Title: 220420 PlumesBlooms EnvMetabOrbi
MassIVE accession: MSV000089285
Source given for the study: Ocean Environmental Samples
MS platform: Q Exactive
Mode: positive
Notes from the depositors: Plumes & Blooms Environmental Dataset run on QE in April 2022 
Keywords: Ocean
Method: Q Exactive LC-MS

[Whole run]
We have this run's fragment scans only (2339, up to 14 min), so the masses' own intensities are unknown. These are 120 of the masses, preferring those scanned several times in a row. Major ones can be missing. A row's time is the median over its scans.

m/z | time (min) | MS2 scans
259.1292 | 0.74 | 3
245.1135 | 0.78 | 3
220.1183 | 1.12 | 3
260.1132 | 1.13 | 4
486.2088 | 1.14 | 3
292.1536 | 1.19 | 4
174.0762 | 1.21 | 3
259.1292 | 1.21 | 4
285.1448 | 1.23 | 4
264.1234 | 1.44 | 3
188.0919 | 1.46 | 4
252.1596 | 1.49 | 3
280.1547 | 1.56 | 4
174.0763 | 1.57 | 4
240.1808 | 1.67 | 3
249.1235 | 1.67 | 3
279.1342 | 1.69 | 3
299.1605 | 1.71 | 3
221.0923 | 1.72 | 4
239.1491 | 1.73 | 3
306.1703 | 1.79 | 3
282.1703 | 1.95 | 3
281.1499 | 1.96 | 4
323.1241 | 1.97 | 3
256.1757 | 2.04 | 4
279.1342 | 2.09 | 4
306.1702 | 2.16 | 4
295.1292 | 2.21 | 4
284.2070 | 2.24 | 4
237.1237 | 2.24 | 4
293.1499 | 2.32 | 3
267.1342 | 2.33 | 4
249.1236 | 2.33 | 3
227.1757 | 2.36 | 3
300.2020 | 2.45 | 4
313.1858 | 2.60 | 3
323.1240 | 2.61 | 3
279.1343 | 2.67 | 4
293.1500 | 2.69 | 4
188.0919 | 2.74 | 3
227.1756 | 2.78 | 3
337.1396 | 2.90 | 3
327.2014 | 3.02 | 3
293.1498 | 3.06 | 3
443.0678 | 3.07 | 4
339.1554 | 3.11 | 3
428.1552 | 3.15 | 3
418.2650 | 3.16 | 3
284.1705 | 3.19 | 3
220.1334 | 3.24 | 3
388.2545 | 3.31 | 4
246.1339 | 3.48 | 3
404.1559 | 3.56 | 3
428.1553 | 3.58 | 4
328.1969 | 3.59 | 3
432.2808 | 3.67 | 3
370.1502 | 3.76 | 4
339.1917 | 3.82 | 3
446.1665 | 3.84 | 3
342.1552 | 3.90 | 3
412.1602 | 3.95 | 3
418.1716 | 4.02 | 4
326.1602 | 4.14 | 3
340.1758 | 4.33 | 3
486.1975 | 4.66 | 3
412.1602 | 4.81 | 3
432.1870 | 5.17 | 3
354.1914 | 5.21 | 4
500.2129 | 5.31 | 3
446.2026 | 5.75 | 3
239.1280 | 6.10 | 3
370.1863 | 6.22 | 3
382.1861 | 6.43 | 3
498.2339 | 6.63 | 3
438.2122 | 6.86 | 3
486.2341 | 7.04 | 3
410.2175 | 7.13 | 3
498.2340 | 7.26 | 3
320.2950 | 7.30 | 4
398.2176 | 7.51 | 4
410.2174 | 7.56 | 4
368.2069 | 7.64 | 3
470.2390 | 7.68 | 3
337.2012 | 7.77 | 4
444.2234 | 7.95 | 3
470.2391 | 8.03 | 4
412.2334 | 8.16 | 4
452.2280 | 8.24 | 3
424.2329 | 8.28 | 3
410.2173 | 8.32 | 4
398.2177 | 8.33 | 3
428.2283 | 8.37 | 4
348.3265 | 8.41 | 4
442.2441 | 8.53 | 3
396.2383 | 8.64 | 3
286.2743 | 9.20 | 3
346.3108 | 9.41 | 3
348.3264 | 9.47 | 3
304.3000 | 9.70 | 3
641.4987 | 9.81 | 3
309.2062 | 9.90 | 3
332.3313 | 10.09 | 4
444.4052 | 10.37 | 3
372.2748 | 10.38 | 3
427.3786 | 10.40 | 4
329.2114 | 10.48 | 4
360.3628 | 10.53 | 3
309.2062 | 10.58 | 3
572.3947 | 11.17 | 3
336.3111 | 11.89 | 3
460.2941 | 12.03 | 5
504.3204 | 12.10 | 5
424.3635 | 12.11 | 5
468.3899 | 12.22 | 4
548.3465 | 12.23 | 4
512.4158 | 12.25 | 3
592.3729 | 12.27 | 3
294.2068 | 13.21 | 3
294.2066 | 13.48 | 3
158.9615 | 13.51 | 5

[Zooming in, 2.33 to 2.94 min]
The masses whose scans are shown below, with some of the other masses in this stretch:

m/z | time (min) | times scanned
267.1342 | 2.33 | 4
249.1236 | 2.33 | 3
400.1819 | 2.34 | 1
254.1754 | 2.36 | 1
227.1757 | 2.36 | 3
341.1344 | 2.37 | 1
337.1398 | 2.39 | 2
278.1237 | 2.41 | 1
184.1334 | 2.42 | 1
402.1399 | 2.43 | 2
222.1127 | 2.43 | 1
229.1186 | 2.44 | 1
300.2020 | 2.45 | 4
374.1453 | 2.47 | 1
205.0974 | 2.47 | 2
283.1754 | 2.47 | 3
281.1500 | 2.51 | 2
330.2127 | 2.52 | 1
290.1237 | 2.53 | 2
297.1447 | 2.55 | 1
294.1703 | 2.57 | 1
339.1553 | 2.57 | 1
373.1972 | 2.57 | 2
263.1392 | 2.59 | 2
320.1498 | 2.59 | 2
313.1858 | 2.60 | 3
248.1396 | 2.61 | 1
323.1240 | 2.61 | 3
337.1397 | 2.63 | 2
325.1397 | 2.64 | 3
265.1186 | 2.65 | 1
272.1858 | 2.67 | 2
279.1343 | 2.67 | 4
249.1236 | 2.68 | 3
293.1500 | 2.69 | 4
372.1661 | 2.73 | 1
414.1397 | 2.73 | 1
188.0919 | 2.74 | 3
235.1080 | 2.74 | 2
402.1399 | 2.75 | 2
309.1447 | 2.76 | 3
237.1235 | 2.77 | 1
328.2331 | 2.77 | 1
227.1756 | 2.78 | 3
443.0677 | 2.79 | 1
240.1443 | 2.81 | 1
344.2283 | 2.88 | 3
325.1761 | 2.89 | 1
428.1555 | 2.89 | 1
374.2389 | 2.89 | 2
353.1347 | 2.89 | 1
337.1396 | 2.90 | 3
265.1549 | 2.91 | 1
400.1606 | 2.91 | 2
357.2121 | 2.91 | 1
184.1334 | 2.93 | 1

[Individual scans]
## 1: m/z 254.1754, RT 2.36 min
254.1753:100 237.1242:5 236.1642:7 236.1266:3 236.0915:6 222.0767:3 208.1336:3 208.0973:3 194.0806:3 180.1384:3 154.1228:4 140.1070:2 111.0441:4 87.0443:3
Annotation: Ion formula C14H24NO3+; adduct and structure open. This ion alone may not settle the call. Confidence 0.97.
Fragment ions: 254.1753 = C14H24NO3+ precursor; 236.1642 = C14H22NO2+; 208.1336 = C12H18NO2+; 180.1384 = C11H18NO+; 154.1228 = C9H16NO+; 140.1070 = C8H14NO+; 111.0441 = C6H7O2+; 87.0443 = C4H7O2+

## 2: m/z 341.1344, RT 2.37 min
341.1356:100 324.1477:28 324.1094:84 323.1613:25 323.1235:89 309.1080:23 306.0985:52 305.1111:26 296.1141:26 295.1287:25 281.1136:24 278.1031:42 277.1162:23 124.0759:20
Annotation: Ion formula C15H21N2O7+; adduct and structure open. Confidence 0.99.
Fragment ions: 341.1356 = C15H21N2O7+ precursor; 323.1235 = C15H19N2O6+; 309.1080 = C14H17N2O6+; 306.0985 = C15H16NO6+; 296.1141 = C14H18NO6+; 295.1287 = C14H19N2O5+; 281.1136 = C13H17N2O5+; 278.1031 = C14H16NO5+; 124.0759 = C7H10NO+

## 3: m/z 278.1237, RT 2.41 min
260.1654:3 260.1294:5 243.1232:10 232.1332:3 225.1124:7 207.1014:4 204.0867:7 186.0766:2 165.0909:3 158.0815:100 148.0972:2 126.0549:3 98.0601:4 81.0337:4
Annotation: Ion C11H20NO7+, likely [M+H]+ of C11H19NO7; structure open. Confidence 0.94.
Fragment ions: 204.0867 = C8H14NO5+; 158.0815 = C7H12NO3+; 98.0601 = C5H8NO+; 81.0337 = C5H5O+

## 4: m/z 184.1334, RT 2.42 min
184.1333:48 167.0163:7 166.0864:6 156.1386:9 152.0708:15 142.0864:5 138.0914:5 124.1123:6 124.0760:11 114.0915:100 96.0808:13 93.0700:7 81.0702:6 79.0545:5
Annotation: Ion formula C10H18NO2+; adduct and structure open. Confidence 0.99.
Fragment ions: 184.1333 = C10H18NO2+ precursor; 156.1386 = C9H18NO+; 142.0864 = C7H12NO2+; 138.0914 = C8H12NO+; 124.1123 = C8H14N+; 124.0760 = C7H10NO+; 114.0915 = C6H12NO+; 96.0808 = C6H10N+; 93.0700 = C7H9+; 81.0702 = C6H9+; 79.0545 = C6H7+

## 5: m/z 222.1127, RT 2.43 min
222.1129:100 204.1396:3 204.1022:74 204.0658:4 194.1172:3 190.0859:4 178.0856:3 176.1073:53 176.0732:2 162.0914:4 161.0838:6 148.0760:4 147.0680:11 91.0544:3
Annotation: Ion formula C12H16NO3+; adduct and structure open. Confidence 1.00.
Fragment ions: 222.1129 = C12H16NO3+ precursor; 204.1022 = C12H14NO2+; 190.0859 = C11H12NO2+; 178.0856 = C10H12NO2+; 176.1073 = C11H14NO+; 162.0914 = C10H12NO+; 148.0760 = C9H10NO+; 147.0680 = C9H9NO+•

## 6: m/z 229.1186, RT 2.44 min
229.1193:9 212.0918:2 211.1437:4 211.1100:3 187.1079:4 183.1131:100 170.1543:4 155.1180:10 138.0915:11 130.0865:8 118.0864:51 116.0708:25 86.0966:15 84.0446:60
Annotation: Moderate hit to Pyroglutamylvaline, CC(C)C(NC(=O)C1CCC(=O)N1)C(=O)O; C10H16N2O4 as [M+H]+. The formula is firmer than the structure.
Fragment ions: 229.1193 = C10H17N2O4+ precursor; 183.1131 = C9H15N2O2+; 155.1180 = C8H15N2O+; 138.0915 = C8H12NO+; 118.0864 = C5H12NO2+; 116.0708 = C5H10NO2+; 86.0966 = C5H12N+; 84.0446 = C4H6NO+

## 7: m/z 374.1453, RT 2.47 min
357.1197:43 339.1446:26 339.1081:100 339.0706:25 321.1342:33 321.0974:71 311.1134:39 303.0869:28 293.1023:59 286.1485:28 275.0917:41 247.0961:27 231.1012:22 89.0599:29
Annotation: Ion C16H24NO9+, likely [M+NH4]+ of C16H20O9; structure open. Confidence 0.97.
Fragment ions: 339.1081 = C16H19O8+; 321.0974 = C16H17O7+; 311.1134 = C15H19O7+; 303.0869 = C16H15O6+; 293.1023 = C15H17O6+; 275.0917 = C15H15O5+; 247.0961 = C14H15O4+; 231.1012 = C14H15O3+; 89.0599 = C4H9O2+

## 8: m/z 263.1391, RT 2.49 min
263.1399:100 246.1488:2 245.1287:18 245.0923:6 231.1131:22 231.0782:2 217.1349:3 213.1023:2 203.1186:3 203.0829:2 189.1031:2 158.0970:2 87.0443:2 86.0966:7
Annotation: Ion formula probably C14H19N2O3+. Confidence 0.90.
Fragment ions: 263.1399 = C14H19N2O3+ precursor; 245.1287 = C14H17N2O2+; 231.1131 = C13H15N2O2+; 213.1023 = C13H13N2O+; 203.1186 = C12H15N2O+; 189.1031 = C11H13N2O+; 158.0970 = C11H12N+; 87.0443 = C4H7O2+; 86.0966 = C5H12N+

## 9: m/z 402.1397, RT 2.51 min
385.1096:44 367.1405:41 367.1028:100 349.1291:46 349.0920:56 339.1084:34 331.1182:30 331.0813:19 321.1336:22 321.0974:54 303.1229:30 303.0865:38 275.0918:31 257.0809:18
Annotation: Ion C17H24NO10+, likely [M+NH4]+ of C17H20O10; structure open. Confidence 0.96.
Fragment ions: 367.1028 = C17H19O9+; 349.0920 = C17H17O8+; 339.1084 = C16H19O8+; 331.0813 = C17H15O7+; 321.0974 = C16H17O7+; 303.0865 = C16H15O6+; 275.0918 = C15H15O5+; 257.0809 = C15H13O4+

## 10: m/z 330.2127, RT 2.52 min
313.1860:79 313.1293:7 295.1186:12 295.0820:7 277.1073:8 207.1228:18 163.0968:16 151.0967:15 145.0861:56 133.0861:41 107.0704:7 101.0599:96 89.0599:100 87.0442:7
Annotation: Ion C13H32NO8+, likely [M+NH4]+ of C13H28O8; structure open. Confidence 0.97.
Fragment ions: 313.1860 = C13H29O8+; 163.0968 = C7H15O4+; 151.0967 = C6H15O4+; 145.0861 = C7H13O3+; 133.0861 = C6H13O3+; 107.0704 = C4H11O3+; 101.0599 = C5H9O2+; 89.0599 = C4H9O2+; 87.0442 = C4H7O2+
Structure candidates for C13H28O8 [M+NH4]+, most likely first: OCCOCCOCCOCC(O)COCCOCCO (in silico), p=0.07; OCCOCCOCCOCCOCC(O)COCCO (in silico), p=0.04; pentaerythritol ethoxylate (3/4 EO/OH), OCCOCC(COCCO)(COCCO)COCCO, p=0.03; none of these, p=0.86

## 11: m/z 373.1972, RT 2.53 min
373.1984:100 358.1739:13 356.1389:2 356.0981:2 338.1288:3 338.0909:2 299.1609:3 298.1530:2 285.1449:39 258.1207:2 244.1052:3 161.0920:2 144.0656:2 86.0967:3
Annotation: Ion C17H29N2O7+, likely [M+H]+ of C17H28N2O7; structure open. Confidence 0.90.
Fragment ions: 373.1984 = C17H29N2O7+ precursor; 358.1739 = C16H26N2O7+•; 299.1609 = C14H23N2O5+; 285.1449 = C13H21N2O5+; 161.0920 = C6H13N2O3+; 144.0656 = C6H10NO3+; 86.0967 = C5H12N+

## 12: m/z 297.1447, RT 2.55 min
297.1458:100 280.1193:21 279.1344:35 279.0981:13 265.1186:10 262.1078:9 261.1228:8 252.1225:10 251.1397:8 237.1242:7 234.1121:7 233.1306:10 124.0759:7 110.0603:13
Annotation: Ion formula C14H21N2O5+; adduct and structure open. Confidence 0.99.
Fragment ions: 297.1458 = C14H21N2O5+ precursor; 279.1344 = C14H19N2O4+; 265.1186 = C13H17N2O4+; 262.1078 = C14H16NO4+; 261.1228 = C14H17N2O3+; 252.1225 = C13H18NO4+; 251.1397 = C13H19N2O3+; 237.1242 = C12H17N2O3+; 234.1121 = C13H16NO3+; 124.0759 = C7H10NO+; 110.0603 = C6H8NO+

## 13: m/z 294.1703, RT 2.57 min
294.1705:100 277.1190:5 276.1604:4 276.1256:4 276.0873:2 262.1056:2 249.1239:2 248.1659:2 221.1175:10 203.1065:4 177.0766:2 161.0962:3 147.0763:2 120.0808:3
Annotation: Ion formula C16H24NO4+; adduct and structure open. Confidence 0.97.
Fragment ions: 294.1705 = C16H24NO4+ precursor; 276.1604 = C16H22NO3+; 221.1175 = C13H17O3+; 203.1065 = C13H15O2+; 161.0962 = C11H13O+; 120.0808 = C8H10N+

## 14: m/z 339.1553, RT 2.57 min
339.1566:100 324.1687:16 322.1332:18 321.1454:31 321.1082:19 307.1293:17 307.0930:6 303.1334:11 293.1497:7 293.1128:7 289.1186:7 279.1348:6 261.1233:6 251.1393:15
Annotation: Ion formula C16H23N2O6+; adduct and structure open. Confidence 0.98.
Fragment ions: 339.1566 = C16H23N2O6+ precursor; 321.1454 = C16H21N2O5+; 307.1293 = C15H19N2O5+; 303.1334 = C16H19N2O4+; 293.1497 = C15H21N2O4+; 293.1128 = C14H17N2O5+; 289.1186 = C15H17N2O4+; 279.1348 = C14H19N2O4+; 261.1233 = C14H17N2O3+; 251.1393 = C13H19N2O3+

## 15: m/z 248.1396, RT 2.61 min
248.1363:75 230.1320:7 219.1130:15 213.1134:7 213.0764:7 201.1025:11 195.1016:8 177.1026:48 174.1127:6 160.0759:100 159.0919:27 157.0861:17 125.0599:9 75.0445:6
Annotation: [M+H]+ of C13H17N3O2; a weak lead is 3-amino-N-[2-(5-hydroxy-1H-indol-3-yl)ethyl]propanamide, NCCC(=O)NCCc1c[nH]c2ccc(O)cc12 or something close to it. Confidence 0.51. Class: Indoles and derivatives.
Fragment ions: 219.1130 = C12H15N2O2+; 201.1025 = C12H13N2O+; 177.1026 = C10H13N2O+; 160.0759 = C10H10NO+; 159.0919 = C10H11N2+; 125.0599 = C7H9O2+; 75.0445 = C3H7O2+
Structure candidates for C13H17N3O2 [M+H]+, most likely first: 3-amino-N-[2-(5-hydroxy-1H-indol-3-yl)ethyl]propanamide, NCCC(=O)NCCc1c[nH]c2ccc(O)cc12, p=0.33; none of these, p=0.67

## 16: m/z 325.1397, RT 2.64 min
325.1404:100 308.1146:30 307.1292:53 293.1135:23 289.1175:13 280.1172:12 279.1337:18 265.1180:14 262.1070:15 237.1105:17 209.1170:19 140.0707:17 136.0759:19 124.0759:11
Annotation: Ion formula C15H21N2O6+; adduct and structure open. Confidence 0.99.
Fragment ions: 325.1404 = C15H21N2O6+ precursor; 307.1292 = C15H19N2O5+; 293.1135 = C14H17N2O5+; 279.1337 = C14H19N2O4+; 265.1180 = C13H17N2O4+; 262.1070 = C14H16NO4+; 209.1170 = C12H17O3+; 140.0707 = C7H10NO2+; 136.0759 = C8H10NO+; 124.0759 = C7H10NO+

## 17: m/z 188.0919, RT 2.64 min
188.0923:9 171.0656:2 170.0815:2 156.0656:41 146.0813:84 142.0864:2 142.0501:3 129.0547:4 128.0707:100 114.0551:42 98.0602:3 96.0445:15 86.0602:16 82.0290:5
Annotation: Ion formula C8H14NO4+; adduct and structure open. Confidence 1.00.
Fragment ions: 188.0923 = C8H14NO4+ precursor; 156.0656 = C7H10NO3+; 146.0813 = C6H12NO3+; 128.0707 = C6H10NO2+; 114.0551 = C5H8NO2+; 96.0445 = C5H6NO+; 86.0602 = C4H8NO+; 82.0290 = C4H4NO+

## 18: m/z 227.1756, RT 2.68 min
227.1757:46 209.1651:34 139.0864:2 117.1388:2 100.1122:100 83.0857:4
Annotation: Ion formula C12H23N2O2+; adduct and structure open. Confidence 1.00.
Fragment ions: 227.1757 = C12H23N2O2+ precursor; 209.1651 = C12H21N2O+; 100.1122 = C6H14N+

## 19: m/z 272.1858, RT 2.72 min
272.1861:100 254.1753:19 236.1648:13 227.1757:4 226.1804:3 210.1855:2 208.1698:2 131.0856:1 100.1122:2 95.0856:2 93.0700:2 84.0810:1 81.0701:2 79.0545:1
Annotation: Ion C14H26NO4+, likely [M+H]+ of C14H25NO4; structure open. Confidence 0.74.
Fragment ions: 272.1861 = C14H26NO4+ precursor; 254.1753 = C14H24NO3+; 236.1648 = C14H22NO2+; 226.1804 = C13H24NO2+; 210.1855 = C13H24NO+; 208.1698 = C13H22NO+; 131.0856 = C10H11+; 100.1122 = C6H14N+; 95.0856 = C7H11+; 93.0700 = C7H9+; 84.0810 = C5H10N+; 81.0701 = C6H9+; 79.0545 = C6H7+

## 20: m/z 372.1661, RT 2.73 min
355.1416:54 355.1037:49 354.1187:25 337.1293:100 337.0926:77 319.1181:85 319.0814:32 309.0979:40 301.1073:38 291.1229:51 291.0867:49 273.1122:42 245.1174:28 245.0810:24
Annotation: Ion C17H26NO8+, likely [M+NH4]+ of C17H22O8; structure open. Confidence 0.96.
Fragment ions: 337.1293 = C17H21O7+; 319.1181 = C17H19O6+; 309.0979 = C15H17O7+; 301.1073 = C17H17O5+; 291.1229 = C16H19O5+; 291.0867 = C15H15O6+; 273.1122 = C16H17O4+; 245.1174 = C15H17O3+; 245.0810 = C14H13O4+

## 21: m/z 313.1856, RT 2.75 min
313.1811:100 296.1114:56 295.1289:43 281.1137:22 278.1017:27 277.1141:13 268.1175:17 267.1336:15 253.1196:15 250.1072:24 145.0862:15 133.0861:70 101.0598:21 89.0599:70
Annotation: This mass peaks at the same time as that of scan 10, and the two masses fit one molecule, C13H28O8, as [M+NH4]+ there and [M+H]+ here. Going by this scan only: Fragments with one fitting formula: 133.0861 C6H13O3+, 101.0598 C5H9O2+, 89.0599 C4H9O2+. Possible markers: 133.0861 (polyethylene glycol unit), 89.0599 (polyethylene glycol unit). Formula: undetermined. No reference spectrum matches.

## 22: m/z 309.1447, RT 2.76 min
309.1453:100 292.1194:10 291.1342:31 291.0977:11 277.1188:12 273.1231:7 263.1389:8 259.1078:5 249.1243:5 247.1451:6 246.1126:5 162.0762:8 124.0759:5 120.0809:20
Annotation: Ion formula C15H21N2O5+; adduct and structure open. Confidence 1.00.
Fragment ions: 309.1453 = C15H21N2O5+ precursor; 291.1342 = C15H19N2O4+; 277.1188 = C14H17N2O4+; 273.1231 = C15H17N2O3+; 263.1389 = C14H19N2O3+; 259.1078 = C14H15N2O3+; 249.1243 = C13H17N2O3+; 247.1451 = C14H19N2O2+; 246.1126 = C14H16NO3+; 162.0762 = C6H12NO4+; 124.0759 = C7H10NO+; 120.0809 = C8H10N+

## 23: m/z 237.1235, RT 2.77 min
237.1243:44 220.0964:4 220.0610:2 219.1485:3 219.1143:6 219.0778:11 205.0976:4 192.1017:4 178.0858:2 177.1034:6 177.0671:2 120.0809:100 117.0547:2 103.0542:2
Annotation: Ion C12H17N2O3+, likely [M+H]+ of C12H16N2O3; structure open. Confidence 0.96. Class: Carboxylic acids and derivatives.
Fragment ions: 237.1243 = C12H17N2O3+ precursor; 220.0964 = C12H14NO3+; 177.1034 = C10H13N2O+; 120.0809 = C8H10N+

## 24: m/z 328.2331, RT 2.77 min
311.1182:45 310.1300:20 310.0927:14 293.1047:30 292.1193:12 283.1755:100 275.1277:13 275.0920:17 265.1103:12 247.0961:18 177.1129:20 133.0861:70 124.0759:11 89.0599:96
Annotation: Ion C14H34NO7+, likely [M+NH4]+ of C14H30O7; structure open. Confidence 0.97.
Fragment ions: 283.1755 = C12H27O7+; 177.1129 = C8H17O4+; 133.0861 = C6H13O3+; 89.0599 = C4H9O2+

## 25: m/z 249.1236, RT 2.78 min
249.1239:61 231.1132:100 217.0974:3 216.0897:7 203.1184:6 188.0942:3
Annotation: Ion formula C13H17N2O3+; adduct and structure open. Confidence 1.00.
Fragment ions: 249.1239 = C13H17N2O3+ precursor; 231.1132 = C13H15N2O2+; 203.1184 = C12H15N2O+

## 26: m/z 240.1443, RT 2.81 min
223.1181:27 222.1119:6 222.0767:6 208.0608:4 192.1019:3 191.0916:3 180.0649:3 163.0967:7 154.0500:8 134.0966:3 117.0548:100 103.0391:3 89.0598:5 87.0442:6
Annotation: Ion C9H22NO6+, likely [M+NH4]+ of C9H18O6; structure open. Confidence 0.95.
Fragment ions: 223.1181 = C9H19O6+; 163.0967 = C7H15O4+; 117.0548 = C5H9O3+; 89.0598 = C4H9O2+; 87.0442 = C4H7O2+
Structure candidates for C9H18O6 [M+NH4]+, most likely first: methyl 2-[2-[2-(2-hydroxyethoxy)ethoxy]ethoxy]acetate, COC(=O)COCCOCCOCCO, p=0.44; 2-[2-(2-hydroxyethoxy)ethoxy]ethyl 2-methoxyacetate, COCC(=O)OCCOCCOCCO, p=0.04; none of these, p=0.52

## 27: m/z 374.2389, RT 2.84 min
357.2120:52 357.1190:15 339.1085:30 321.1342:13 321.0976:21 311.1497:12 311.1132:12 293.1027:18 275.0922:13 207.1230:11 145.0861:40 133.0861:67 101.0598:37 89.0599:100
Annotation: Ion C15H36NO9+, likely [M+NH4]+ of C15H32O9; structure open. Confidence 0.98.
Fragment ions: 357.2120 = C15H33O9+; 145.0861 = C7H13O3+; 133.0861 = C6H13O3+; 101.0598 = C5H9O2+; 89.0599 = C4H9O2+

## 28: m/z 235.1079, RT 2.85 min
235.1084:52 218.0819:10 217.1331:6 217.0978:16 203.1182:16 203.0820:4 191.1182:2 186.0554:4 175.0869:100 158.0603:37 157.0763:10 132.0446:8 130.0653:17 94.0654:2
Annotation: Ion C12H15N2O3+, likely [M+H]+ of C12H14N2O3; structure open. Confidence 0.92.
Fragment ions: 235.1084 = C12H15N2O3+ precursor; 218.0819 = C12H12NO3+; 217.0978 = C12H13N2O2+; 175.0869 = C10H11N2O+; 158.0603 = C10H8NO+; 157.0763 = C10H9N2+; 132.0446 = C8H6NO+; 130.0653 = C9H8N+
Structure candidates for C12H14N2O3 [M+H]+, most likely first: COC(=O)C(N)CC1C(=O)Nc2ccccc21 (in silico), p=0.15; COC(=O)CC1c2ccccc2NC(=O)C1N, p=0.05; COC(=O)C1CC2c3ccccc3NOC2N1, p=0.05; COC(=O)C1CC2(O)c3ccccc3NC2N1, p=0.05; none of these, p=0.70

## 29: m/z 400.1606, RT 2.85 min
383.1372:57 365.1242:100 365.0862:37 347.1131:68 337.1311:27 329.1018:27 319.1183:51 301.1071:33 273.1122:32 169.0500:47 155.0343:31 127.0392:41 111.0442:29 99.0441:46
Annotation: Ion C18H26NO9+, likely [M+NH4]+ of C18H22O9; structure open. Confidence 0.95.
Fragment ions: 365.1242 = C18H21O8+; 347.1131 = C18H19O7+; 329.1018 = C18H17O6+; 319.1183 = C17H19O6+; 301.1071 = C17H17O5+; 273.1122 = C16H17O4+; 169.0500 = C8H9O4+; 155.0343 = C7H7O4+; 127.0392 = C6H7O3+; 111.0442 = C6H7O2+; 99.0441 = C5H7O2+

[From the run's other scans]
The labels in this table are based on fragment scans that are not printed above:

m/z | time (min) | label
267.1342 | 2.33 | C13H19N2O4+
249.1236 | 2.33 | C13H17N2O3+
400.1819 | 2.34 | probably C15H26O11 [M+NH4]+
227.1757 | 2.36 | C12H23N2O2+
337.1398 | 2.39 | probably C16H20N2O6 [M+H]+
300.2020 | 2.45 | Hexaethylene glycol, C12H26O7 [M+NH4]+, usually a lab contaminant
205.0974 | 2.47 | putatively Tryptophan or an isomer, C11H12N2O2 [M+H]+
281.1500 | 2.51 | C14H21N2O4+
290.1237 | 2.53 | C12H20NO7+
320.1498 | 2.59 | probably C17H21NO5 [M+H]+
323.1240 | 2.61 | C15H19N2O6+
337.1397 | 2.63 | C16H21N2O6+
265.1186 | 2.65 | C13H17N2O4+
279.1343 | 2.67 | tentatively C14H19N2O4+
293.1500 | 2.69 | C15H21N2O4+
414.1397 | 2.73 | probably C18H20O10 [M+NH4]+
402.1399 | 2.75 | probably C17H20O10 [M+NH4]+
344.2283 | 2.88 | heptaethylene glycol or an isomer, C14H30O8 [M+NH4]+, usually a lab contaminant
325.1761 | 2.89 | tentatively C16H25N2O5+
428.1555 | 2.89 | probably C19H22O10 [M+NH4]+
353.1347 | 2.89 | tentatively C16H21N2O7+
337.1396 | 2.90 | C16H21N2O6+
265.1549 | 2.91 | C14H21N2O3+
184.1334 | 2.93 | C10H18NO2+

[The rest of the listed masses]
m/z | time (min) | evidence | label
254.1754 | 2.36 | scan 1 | probably C14H24NO3+
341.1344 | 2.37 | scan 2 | C15H21N2O7+
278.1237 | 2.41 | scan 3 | probably C11H19NO7 [M+H]+
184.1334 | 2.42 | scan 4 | C10H18NO2+
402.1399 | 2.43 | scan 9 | probably C17H20O10 [M+NH4]+
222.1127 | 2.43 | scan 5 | C12H16NO3+
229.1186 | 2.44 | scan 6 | tentatively Pyroglutamylvaline or an isomer, C10H16N2O4 [M+H]+
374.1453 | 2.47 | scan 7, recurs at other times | probably C16H20O9 [M+NH4]+ (perhaps background, or a peak's tail)
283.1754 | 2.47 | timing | probably [M+H]+ of the molecule that gives 300.2020 (Hexaethylene glycol), usually a lab contaminant
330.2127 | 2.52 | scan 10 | probably C13H28O8 [M+NH4]+, in a PEG-type series, so probably a contaminant
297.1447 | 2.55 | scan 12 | C14H21N2O5+
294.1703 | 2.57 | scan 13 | C16H24NO4+
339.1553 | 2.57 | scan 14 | C16H23N2O6+
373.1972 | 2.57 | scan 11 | probably C17H28N2O7 [M+H]+
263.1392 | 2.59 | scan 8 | tentatively C14H19N2O3+
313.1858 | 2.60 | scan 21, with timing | probably [M+H]+ of the molecule that gives 330.2127 (C13H28O8), in a PEG-type series, so probably a contaminant
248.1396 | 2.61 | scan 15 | tentatively 3-amino-N-[2-(5-hydroxy-1H-indol-3-yl)ethyl]propanamide or an isomer, C13H17N3O2 [M+H]+
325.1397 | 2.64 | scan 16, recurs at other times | C15H21N2O6+ (perhaps background, or a peak's tail)
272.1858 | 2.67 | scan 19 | probably C14H25NO4 [M+H]+
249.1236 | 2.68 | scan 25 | C13H17N2O3+
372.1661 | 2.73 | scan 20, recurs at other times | probably C17H22O8 [M+NH4]+ (perhaps background, or a peak's tail)
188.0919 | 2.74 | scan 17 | C8H14NO4+
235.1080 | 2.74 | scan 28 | probably C12H14N2O3 [M+H]+
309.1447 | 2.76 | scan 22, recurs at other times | C15H21N2O5+ (perhaps background, or a peak's tail)
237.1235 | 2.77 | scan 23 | probably C12H16N2O3 [M+H]+
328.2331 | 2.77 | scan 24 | probably C14H30O7 [M+NH4]+
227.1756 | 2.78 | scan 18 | C12H23N2O2+
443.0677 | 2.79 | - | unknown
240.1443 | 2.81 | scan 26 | probably C9H18O6 [M+NH4]+, in a PEG-type series, so probably a contaminant
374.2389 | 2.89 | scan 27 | probably C15H32O9 [M+NH4]+, in a PEG-type series, so probably a contaminant
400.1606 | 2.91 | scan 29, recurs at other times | probably C18H22O9 [M+NH4]+ (perhaps background, or a peak's tail)
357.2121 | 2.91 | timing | probably [M+H]+ of the molecule that gives 374.2389 (C15H32O9), in a PEG-type series, so probably a contaminant

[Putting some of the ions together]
- At 2.45 min, 2 masses probably come from one molecule, Hexaethylene glycol (C12H26O7), usually a lab contaminant: 300.2020 [M+NH4]+ and 283.1754 [M+H]+.
- At 2.52 min, 2 masses probably come from one molecule, C13H28O8, in a PEG-type series, so probably a contaminant: 330.2127 [M+NH4]+ and 313.1858 [M+H]+.
- At 2.89 min, 2 masses probably come from one molecule, C15H32O9, in a PEG-type series, so probably a contaminant: 374.2389 [M+NH4]+ and 357.2121 [M+H]+.